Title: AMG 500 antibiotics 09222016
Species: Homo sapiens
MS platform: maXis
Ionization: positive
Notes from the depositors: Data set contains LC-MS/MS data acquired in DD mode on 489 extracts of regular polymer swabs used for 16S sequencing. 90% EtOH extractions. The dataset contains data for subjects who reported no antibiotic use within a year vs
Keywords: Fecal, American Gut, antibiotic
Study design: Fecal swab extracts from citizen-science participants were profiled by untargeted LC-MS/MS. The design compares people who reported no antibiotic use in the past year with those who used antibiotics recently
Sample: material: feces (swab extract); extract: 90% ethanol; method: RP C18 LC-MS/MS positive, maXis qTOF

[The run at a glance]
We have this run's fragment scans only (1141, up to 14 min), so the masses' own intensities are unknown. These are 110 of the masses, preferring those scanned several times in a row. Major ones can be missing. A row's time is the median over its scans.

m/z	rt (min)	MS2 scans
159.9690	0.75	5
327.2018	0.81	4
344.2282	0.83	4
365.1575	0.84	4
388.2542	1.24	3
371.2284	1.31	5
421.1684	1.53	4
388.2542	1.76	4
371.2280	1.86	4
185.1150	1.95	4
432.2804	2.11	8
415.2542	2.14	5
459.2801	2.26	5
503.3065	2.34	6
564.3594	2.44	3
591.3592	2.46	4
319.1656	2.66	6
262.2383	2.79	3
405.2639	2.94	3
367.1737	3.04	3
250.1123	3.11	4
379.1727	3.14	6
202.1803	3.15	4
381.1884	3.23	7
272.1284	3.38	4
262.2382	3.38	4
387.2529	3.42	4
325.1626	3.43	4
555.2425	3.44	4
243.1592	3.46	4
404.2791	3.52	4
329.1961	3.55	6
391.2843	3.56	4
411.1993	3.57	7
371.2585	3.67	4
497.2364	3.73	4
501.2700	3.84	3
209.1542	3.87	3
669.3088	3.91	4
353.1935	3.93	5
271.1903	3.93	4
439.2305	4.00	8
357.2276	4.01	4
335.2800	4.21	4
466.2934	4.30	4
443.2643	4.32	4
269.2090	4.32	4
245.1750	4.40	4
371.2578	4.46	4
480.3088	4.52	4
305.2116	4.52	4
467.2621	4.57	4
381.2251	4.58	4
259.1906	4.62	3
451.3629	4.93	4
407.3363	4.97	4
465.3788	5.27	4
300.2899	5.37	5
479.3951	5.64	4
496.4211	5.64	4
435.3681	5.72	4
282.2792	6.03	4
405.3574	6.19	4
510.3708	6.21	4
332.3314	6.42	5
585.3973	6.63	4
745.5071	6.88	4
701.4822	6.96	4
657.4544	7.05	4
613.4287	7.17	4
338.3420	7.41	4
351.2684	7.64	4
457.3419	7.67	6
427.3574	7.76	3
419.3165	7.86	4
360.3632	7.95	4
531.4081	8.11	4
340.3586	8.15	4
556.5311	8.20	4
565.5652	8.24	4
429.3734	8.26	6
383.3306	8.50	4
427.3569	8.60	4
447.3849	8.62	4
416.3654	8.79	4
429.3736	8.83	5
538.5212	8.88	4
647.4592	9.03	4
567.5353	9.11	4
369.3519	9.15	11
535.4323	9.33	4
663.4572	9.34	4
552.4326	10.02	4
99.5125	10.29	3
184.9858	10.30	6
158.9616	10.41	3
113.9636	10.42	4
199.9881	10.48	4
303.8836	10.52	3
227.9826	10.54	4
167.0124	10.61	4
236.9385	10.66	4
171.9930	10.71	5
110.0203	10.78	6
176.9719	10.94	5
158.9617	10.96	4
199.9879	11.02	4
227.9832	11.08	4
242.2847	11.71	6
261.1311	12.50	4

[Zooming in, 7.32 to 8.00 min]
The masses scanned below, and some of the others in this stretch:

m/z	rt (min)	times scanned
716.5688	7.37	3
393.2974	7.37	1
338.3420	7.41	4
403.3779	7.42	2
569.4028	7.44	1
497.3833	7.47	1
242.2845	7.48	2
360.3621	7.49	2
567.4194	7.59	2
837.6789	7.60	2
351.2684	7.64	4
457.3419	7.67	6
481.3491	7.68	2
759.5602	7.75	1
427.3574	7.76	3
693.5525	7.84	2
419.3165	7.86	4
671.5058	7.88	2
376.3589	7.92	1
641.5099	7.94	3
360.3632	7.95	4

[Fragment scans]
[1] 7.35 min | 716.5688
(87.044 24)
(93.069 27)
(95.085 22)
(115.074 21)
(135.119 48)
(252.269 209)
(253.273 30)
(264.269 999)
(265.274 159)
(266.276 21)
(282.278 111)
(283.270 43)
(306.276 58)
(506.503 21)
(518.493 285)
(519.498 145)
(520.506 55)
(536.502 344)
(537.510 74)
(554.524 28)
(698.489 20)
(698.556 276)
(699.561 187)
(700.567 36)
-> C40H78NO9+; most likely C40H77NO9 as [M+H]+. No structure assigned. Class: Sphingolipids.
Peak formulas, by exact mass: 698.556 = C40H76NO8+ loss of H2O; 536.502 = C34H66NO3+; 520.506 = C34H66NO2+; 518.493 = C34H64NO2+; 282.278 = C18H36NO+; 264.269 = C18H34N+; 252.269 = C17H34N+

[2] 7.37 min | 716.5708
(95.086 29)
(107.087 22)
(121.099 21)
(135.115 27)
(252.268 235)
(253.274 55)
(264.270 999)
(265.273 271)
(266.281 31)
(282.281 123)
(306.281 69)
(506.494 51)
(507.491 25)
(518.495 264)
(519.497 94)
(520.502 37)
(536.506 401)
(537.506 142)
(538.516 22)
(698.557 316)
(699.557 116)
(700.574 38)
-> C40H78NO9+; most likely C40H77NO9 as [M+H]+. No structure assigned. Class: Sphingolipids.
Peak formulas, by exact mass: 698.557 = C40H76NO8+ loss of H2O; 536.506 = C34H66NO3+; 518.495 = C34H64NO2+; 506.494 = C33H64NO2+; 306.281 = C20H36NO+; 282.281 = C18H36NO+; 264.270 = C18H34N+; 252.268 = C17H34N+

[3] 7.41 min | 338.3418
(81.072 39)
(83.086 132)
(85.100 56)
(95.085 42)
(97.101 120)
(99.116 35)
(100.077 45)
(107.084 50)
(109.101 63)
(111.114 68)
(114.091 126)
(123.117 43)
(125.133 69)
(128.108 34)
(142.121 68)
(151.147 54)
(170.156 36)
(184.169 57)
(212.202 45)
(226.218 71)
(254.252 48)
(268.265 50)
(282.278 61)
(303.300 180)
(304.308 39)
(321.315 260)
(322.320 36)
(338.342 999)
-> C22H44NO+; most likely C22H43NO as [M+H]+. No structure assigned. Class: Fatty Acyls.
Peak formulas, by exact mass: 338.342 = C22H44NO+ precursor; 321.315 = C22H41O+ loss of NH3; 282.278 = C18H36NO+ loss of C4H8; 268.265 = C17H34NO+ loss of C5H10; 226.218 = C14H28NO+; 212.202 = C13H26NO+; 184.169 = C11H22NO+; 151.147 = C11H19+; 125.133 = C9H17+; 123.117 = C9H15+; 114.091 = C6H12NO+; 109.101 = C8H13+; 97.101 = C7H13+; 95.085 = C7H11+; 85.100 = C6H13+; 83.086 = C6H11+

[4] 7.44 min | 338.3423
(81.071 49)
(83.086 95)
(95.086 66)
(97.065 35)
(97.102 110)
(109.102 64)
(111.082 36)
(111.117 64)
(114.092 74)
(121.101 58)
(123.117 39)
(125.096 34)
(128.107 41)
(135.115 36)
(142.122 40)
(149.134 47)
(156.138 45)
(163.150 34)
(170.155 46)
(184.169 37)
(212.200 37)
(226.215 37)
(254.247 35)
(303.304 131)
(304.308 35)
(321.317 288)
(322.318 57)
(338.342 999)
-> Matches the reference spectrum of FA 22:1 amide: C22H43NO, ion [M+H]+. Class: fatty acid amide.
Peak formulas, by exact mass: 338.342 = C22H44NO+ precursor; 321.317 = C22H41O+ loss of NH3; 303.304 = C22H39+ loss of H2O + NH3; 254.247 = C16H32NO+ loss of C6H12; 226.215 = C14H28NO+; 212.200 = C13H26NO+; 184.169 = C11H22NO+; 156.138 = C9H18NO+; 142.122 = C8H16NO+; 128.107 = C7H14NO+; 125.096 = C8H13O+; 123.117 = C9H15+; 121.101 = C9H13+; 114.092 = C6H12NO+; 111.117 = C8H15+; 109.102 = C8H13+; 97.102 = C7H13+; 97.065 = C6H9O+; 95.086 = C7H11+; 83.086 = C6H11+; 81.071 = C6H9+

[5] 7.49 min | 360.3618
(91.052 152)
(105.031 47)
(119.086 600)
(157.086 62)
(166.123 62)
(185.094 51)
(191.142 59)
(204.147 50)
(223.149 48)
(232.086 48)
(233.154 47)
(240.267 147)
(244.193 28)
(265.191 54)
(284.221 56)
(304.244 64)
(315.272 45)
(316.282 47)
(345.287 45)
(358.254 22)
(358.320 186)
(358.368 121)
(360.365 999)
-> Tentative composition C25H46N+.
Peak formulas, by exact mass: 360.365 = C25H46N+ precursor; 240.267 = C16H34N+; 119.086 = C9H11+

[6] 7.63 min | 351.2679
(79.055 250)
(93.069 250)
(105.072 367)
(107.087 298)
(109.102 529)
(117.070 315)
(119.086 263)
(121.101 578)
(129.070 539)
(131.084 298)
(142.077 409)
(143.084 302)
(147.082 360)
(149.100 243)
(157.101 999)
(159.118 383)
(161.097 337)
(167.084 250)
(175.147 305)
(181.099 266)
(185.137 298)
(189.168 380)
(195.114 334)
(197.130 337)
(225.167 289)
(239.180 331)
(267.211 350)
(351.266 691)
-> Tentative composition C25H35O+.
Peak formulas, by exact mass: 351.266 = C25H35O+ precursor; 267.211 = C20H27+ loss of C5H8O; 239.180 = C18H23+; 175.147 = C13H19+; 161.097 = C11H13O+; 159.118 = C12H15+; 157.101 = C12H13+; 142.077 = C11H10+•; 129.070 = C10H9+; 121.101 = C9H13+; 119.086 = C9H11+; 117.070 = C9H9+; 109.102 = C8H13+; 93.069 = C7H9+; 79.055 = C6H7+

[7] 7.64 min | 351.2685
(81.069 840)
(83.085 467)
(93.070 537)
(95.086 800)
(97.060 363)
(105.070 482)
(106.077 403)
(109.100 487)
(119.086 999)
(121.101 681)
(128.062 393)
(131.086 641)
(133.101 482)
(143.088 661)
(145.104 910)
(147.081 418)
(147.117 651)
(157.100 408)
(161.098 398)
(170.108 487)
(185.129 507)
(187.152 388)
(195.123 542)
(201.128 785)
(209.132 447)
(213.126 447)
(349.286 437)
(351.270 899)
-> Ion formula C25H35O+; adduct and structure open.
Peak formulas, by exact mass: 351.270 = C25H35O+ precursor; 213.126 = C15H17O+; 209.132 = C16H17+; 201.128 = C14H17O+; 170.108 = C13H14+•; 147.117 = C11H15+; 147.081 = C10H11O+; 133.101 = C10H13+; 131.086 = C10H11+; 128.062 = C10H8+•; 121.101 = C9H13+; 119.086 = C9H11+; 106.077 = C8H10+•; 105.070 = C8H9+; 95.086 = C7H11+; 93.070 = C7H9+; 83.085 = C6H11+

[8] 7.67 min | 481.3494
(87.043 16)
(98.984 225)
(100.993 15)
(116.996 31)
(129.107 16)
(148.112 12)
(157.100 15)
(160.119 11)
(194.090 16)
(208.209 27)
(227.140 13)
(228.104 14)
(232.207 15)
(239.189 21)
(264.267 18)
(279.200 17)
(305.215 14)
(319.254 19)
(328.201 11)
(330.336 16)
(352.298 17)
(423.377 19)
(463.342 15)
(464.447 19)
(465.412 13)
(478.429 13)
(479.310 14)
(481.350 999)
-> Small ions: 148.112 C10H14N+, 87.043 C4H7O2+.

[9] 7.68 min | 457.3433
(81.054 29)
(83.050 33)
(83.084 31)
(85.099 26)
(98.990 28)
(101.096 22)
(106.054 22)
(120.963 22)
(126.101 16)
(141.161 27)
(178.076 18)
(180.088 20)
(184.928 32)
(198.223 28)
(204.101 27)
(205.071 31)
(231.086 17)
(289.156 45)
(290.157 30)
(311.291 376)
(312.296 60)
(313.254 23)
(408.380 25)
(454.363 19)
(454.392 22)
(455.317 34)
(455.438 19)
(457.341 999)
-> Tentative composition C24H51NaO4P+. Another ion of the same compound would help confirm this.

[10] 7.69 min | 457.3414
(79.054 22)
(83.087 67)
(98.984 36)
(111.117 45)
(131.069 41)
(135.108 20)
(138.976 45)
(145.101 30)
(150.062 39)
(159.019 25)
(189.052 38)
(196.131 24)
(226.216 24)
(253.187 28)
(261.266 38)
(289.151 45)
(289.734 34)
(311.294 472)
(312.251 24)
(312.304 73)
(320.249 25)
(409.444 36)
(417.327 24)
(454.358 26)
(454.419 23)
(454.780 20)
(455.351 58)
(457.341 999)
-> Tentative composition C24H51NaO4P+. Another ion of the same compound would help confirm this.

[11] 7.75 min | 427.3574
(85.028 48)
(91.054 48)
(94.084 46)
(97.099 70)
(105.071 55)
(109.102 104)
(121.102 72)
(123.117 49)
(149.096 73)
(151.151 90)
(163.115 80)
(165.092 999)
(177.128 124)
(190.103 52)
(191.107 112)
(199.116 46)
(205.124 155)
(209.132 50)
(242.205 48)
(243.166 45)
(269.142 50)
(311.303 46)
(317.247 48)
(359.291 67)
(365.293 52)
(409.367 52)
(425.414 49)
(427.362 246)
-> Tentative composition C29H47O2+. This scan alone may not settle the call.

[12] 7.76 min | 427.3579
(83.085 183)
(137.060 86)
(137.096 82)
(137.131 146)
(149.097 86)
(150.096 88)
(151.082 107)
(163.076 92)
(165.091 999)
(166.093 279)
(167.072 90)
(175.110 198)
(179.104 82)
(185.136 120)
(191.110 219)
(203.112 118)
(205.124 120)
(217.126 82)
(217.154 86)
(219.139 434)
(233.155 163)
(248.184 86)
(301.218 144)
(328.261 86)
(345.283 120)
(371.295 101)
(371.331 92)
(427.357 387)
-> Tentative composition C29H47O2+. This scan alone may not settle the call.

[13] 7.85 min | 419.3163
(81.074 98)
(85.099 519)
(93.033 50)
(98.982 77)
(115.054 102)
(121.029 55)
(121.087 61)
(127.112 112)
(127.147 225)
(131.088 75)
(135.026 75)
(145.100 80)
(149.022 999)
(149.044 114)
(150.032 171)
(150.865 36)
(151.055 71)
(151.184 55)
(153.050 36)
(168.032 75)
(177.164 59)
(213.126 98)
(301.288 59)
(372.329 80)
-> Tentative composition C26H43O4+. This scan alone may not settle the call.

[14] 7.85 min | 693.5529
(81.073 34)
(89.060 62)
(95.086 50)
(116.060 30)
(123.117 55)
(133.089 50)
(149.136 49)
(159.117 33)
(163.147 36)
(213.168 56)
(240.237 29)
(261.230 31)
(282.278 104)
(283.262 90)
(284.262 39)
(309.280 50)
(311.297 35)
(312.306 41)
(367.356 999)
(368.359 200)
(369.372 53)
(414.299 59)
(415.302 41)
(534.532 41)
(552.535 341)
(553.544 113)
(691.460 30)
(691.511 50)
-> Tentatively CCCCCCCCCCCCCCCCCCCCCC(=O)OCCOCCOCCOCCOCCOCCOCCOCCO or a related isomer (C38H76O10, [M+H]+).
Peak formulas, by exact mass: 369.372 = C24H49O2+; 367.356 = C24H47O2+; 309.280 = C20H37O2+; 283.262 = C18H35O2+; 123.117 = C9H15+; 95.086 = C7H11+

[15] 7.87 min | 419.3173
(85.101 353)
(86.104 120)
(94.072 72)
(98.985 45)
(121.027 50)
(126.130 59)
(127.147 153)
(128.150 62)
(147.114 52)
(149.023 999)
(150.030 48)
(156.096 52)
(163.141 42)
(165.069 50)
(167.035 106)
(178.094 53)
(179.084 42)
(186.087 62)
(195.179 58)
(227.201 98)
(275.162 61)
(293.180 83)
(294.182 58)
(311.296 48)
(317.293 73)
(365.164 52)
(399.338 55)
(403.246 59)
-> C26H43O4+; most likely C26H42O4 as [M+H]+. No structure assigned. Class: Benzene and substituted derivatives.
Peak formulas, by exact mass: 311.296 = C20H39O2+; 227.201 = C14H27O2+; 149.023 = C8H5O3+; 85.101 = C6H13+

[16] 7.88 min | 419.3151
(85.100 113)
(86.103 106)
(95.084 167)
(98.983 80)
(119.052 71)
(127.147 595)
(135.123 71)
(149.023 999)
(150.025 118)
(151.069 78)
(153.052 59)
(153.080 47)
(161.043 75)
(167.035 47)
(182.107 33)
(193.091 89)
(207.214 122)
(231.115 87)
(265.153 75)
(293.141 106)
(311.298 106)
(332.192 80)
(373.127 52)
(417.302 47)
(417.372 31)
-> C26H43O4+; most likely C26H42O4 as [M+H]+. No structure assigned.

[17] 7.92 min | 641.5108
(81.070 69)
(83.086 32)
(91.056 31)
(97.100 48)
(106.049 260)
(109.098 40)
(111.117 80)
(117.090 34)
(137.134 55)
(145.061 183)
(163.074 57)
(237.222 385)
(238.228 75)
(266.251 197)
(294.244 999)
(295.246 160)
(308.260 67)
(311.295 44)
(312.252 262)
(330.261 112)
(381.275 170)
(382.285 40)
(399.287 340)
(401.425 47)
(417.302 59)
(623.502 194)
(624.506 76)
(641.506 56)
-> C36H69N2O7+; most likely C36H68N2O7 as [M+H]+. No structure assigned. Class: Carboxylic acids and derivatives.
Peak formulas, by exact mass: 641.506 = C36H69N2O7+ precursor; 623.502 = C36H67N2O6+ loss of H2O; 399.287 = C21H39N2O5+; 381.275 = C21H37N2O4+; 312.252 = C18H34NO3+; 311.295 = C20H39O2+; 294.244 = C18H32NO2+; 237.222 = C16H29O+; 145.061 = C5H9N2O3+; 111.117 = C8H15+; 106.049 = C3H8NO3+; 81.070 = C6H9+
Structure candidates for C36H68N2O7 [M+H]+, most likely first: Topostin D (D640), CCCCCCCCCCCCCC(CC(=O)NCC(=O)NC(CO)C(=O)O)OC(=O)CCCCCCCCCCCC(C)C, p=0.14; CC(C)CCCCCCCCCCCC(=O)OC(CCCCCCCCCCC(C)C)CC(=O)NCC(=O)NC(CO)C(=O)O, p=0.14; NAGlySer 15:0/16:0, CCCCCCCCCCCCCCC(=O)OC(CCCCCCCC)CCCCCCC(=O)NCC(=O)NC(CO)C(=O)O, p=0.04; other, p=0.68

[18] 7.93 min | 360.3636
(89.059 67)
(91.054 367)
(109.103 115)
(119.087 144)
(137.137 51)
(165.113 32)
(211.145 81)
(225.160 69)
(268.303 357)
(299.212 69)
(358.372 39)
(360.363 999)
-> Ion formula C25H46N+; adduct and structure open. This scan alone may not settle the call.

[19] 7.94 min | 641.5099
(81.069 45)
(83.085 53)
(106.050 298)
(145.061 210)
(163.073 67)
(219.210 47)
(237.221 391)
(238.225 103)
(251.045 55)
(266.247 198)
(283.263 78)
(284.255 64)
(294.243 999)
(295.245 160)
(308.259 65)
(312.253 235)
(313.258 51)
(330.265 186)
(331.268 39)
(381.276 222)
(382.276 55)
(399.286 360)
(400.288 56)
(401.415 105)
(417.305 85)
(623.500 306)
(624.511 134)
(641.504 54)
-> C36H69N2O7+; most likely C36H68N2O7 as [M+H]+. No structure assigned. Class: Carboxylic acids and derivatives.
Peak formulas, by exact mass: 641.504 = C36H69N2O7+ precursor; 624.511 = C36H68N2O6+•; 623.500 = C36H67N2O6+ loss of H2O; 401.415 = C29H53+; 399.286 = C21H39N2O5+; 381.276 = C21H37N2O4+; 330.265 = C18H36NO4+; 312.253 = C18H34NO3+; 308.259 = C19H34NO2+; 294.243 = C18H32NO2+; 283.263 = C18H35O2+; 266.247 = C17H32NO+; 237.221 = C16H29O+; 219.210 = C16H27+; 145.061 = C5H9N2O3+; 106.050 = C3H8NO3+; 83.085 = C6H11+; 81.069 = C6H9+
Structure candidates for C36H68N2O7 [M+H]+, most likely first: Topostin D (D640), CCCCCCCCCCCCCC(CC(=O)NCC(=O)NC(CO)C(=O)O)OC(=O)CCCCCCCCCCCC(C)C, p=0.14; CC(C)CCCCCCCCCCCC(=O)OC(CCCCCCCCCCC(C)C)CC(=O)NCC(=O)NC(CO)C(=O)O, p=0.14; NAGlySer 15:0/16:0, CCCCCCCCCCCCCCC(=O)OC(CCCCCCCC)CCCCCCC(=O)NCC(=O)NC(CO)C(=O)O, p=0.04; other, p=0.68

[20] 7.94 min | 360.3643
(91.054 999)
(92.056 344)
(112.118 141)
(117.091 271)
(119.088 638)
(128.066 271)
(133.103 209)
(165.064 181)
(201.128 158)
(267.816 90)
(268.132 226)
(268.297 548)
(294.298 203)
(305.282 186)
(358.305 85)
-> Small ions: 117.091 C6H13O2+, 91.054 C7H7+. Often a marker: 91.054 (benzyl or tropylium); isomers are possible.

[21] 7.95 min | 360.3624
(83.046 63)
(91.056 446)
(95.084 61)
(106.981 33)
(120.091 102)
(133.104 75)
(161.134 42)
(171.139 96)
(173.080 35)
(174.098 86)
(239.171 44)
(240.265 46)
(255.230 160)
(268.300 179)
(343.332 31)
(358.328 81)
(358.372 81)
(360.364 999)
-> Ion formula C25H46N+; adduct and structure open.

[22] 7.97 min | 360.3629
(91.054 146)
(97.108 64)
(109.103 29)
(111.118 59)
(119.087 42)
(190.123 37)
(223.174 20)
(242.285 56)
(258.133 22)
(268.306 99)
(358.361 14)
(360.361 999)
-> Ion formula C25H46N+; adduct and structure open.

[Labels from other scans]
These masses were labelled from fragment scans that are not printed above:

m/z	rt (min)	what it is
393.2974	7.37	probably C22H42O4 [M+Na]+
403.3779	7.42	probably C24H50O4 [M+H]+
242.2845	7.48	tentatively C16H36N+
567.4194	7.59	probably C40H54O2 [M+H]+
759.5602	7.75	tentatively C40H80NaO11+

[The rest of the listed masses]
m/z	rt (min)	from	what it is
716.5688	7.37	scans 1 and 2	probably C40H77NO9 [M+H]+
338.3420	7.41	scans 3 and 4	putatively FA 22:1 amide, C22H43NO [M+H]+, usually a lab contaminant
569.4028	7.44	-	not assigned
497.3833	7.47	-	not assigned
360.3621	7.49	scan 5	tentatively C25H46N+
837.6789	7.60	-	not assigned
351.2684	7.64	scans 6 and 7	tentatively C25H35O+
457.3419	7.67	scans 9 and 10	tentatively C24H51NaO4P+
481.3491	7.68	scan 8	not assigned
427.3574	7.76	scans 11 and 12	tentatively C29H47O2+
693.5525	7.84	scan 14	tentatively CCCCCCCCCCCCCCCCCCCCCC(=O)OCCOCCOCCOCCOCCOCCOCCOCCO or an isomer, C38H76O10 [M+H]+, usually a lab contaminant
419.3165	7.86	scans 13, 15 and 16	probably C26H42O4 [M+H]+
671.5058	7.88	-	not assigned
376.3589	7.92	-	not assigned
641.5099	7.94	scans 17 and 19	probably C36H68N2O7 [M+H]+
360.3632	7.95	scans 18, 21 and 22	probably C25H46N+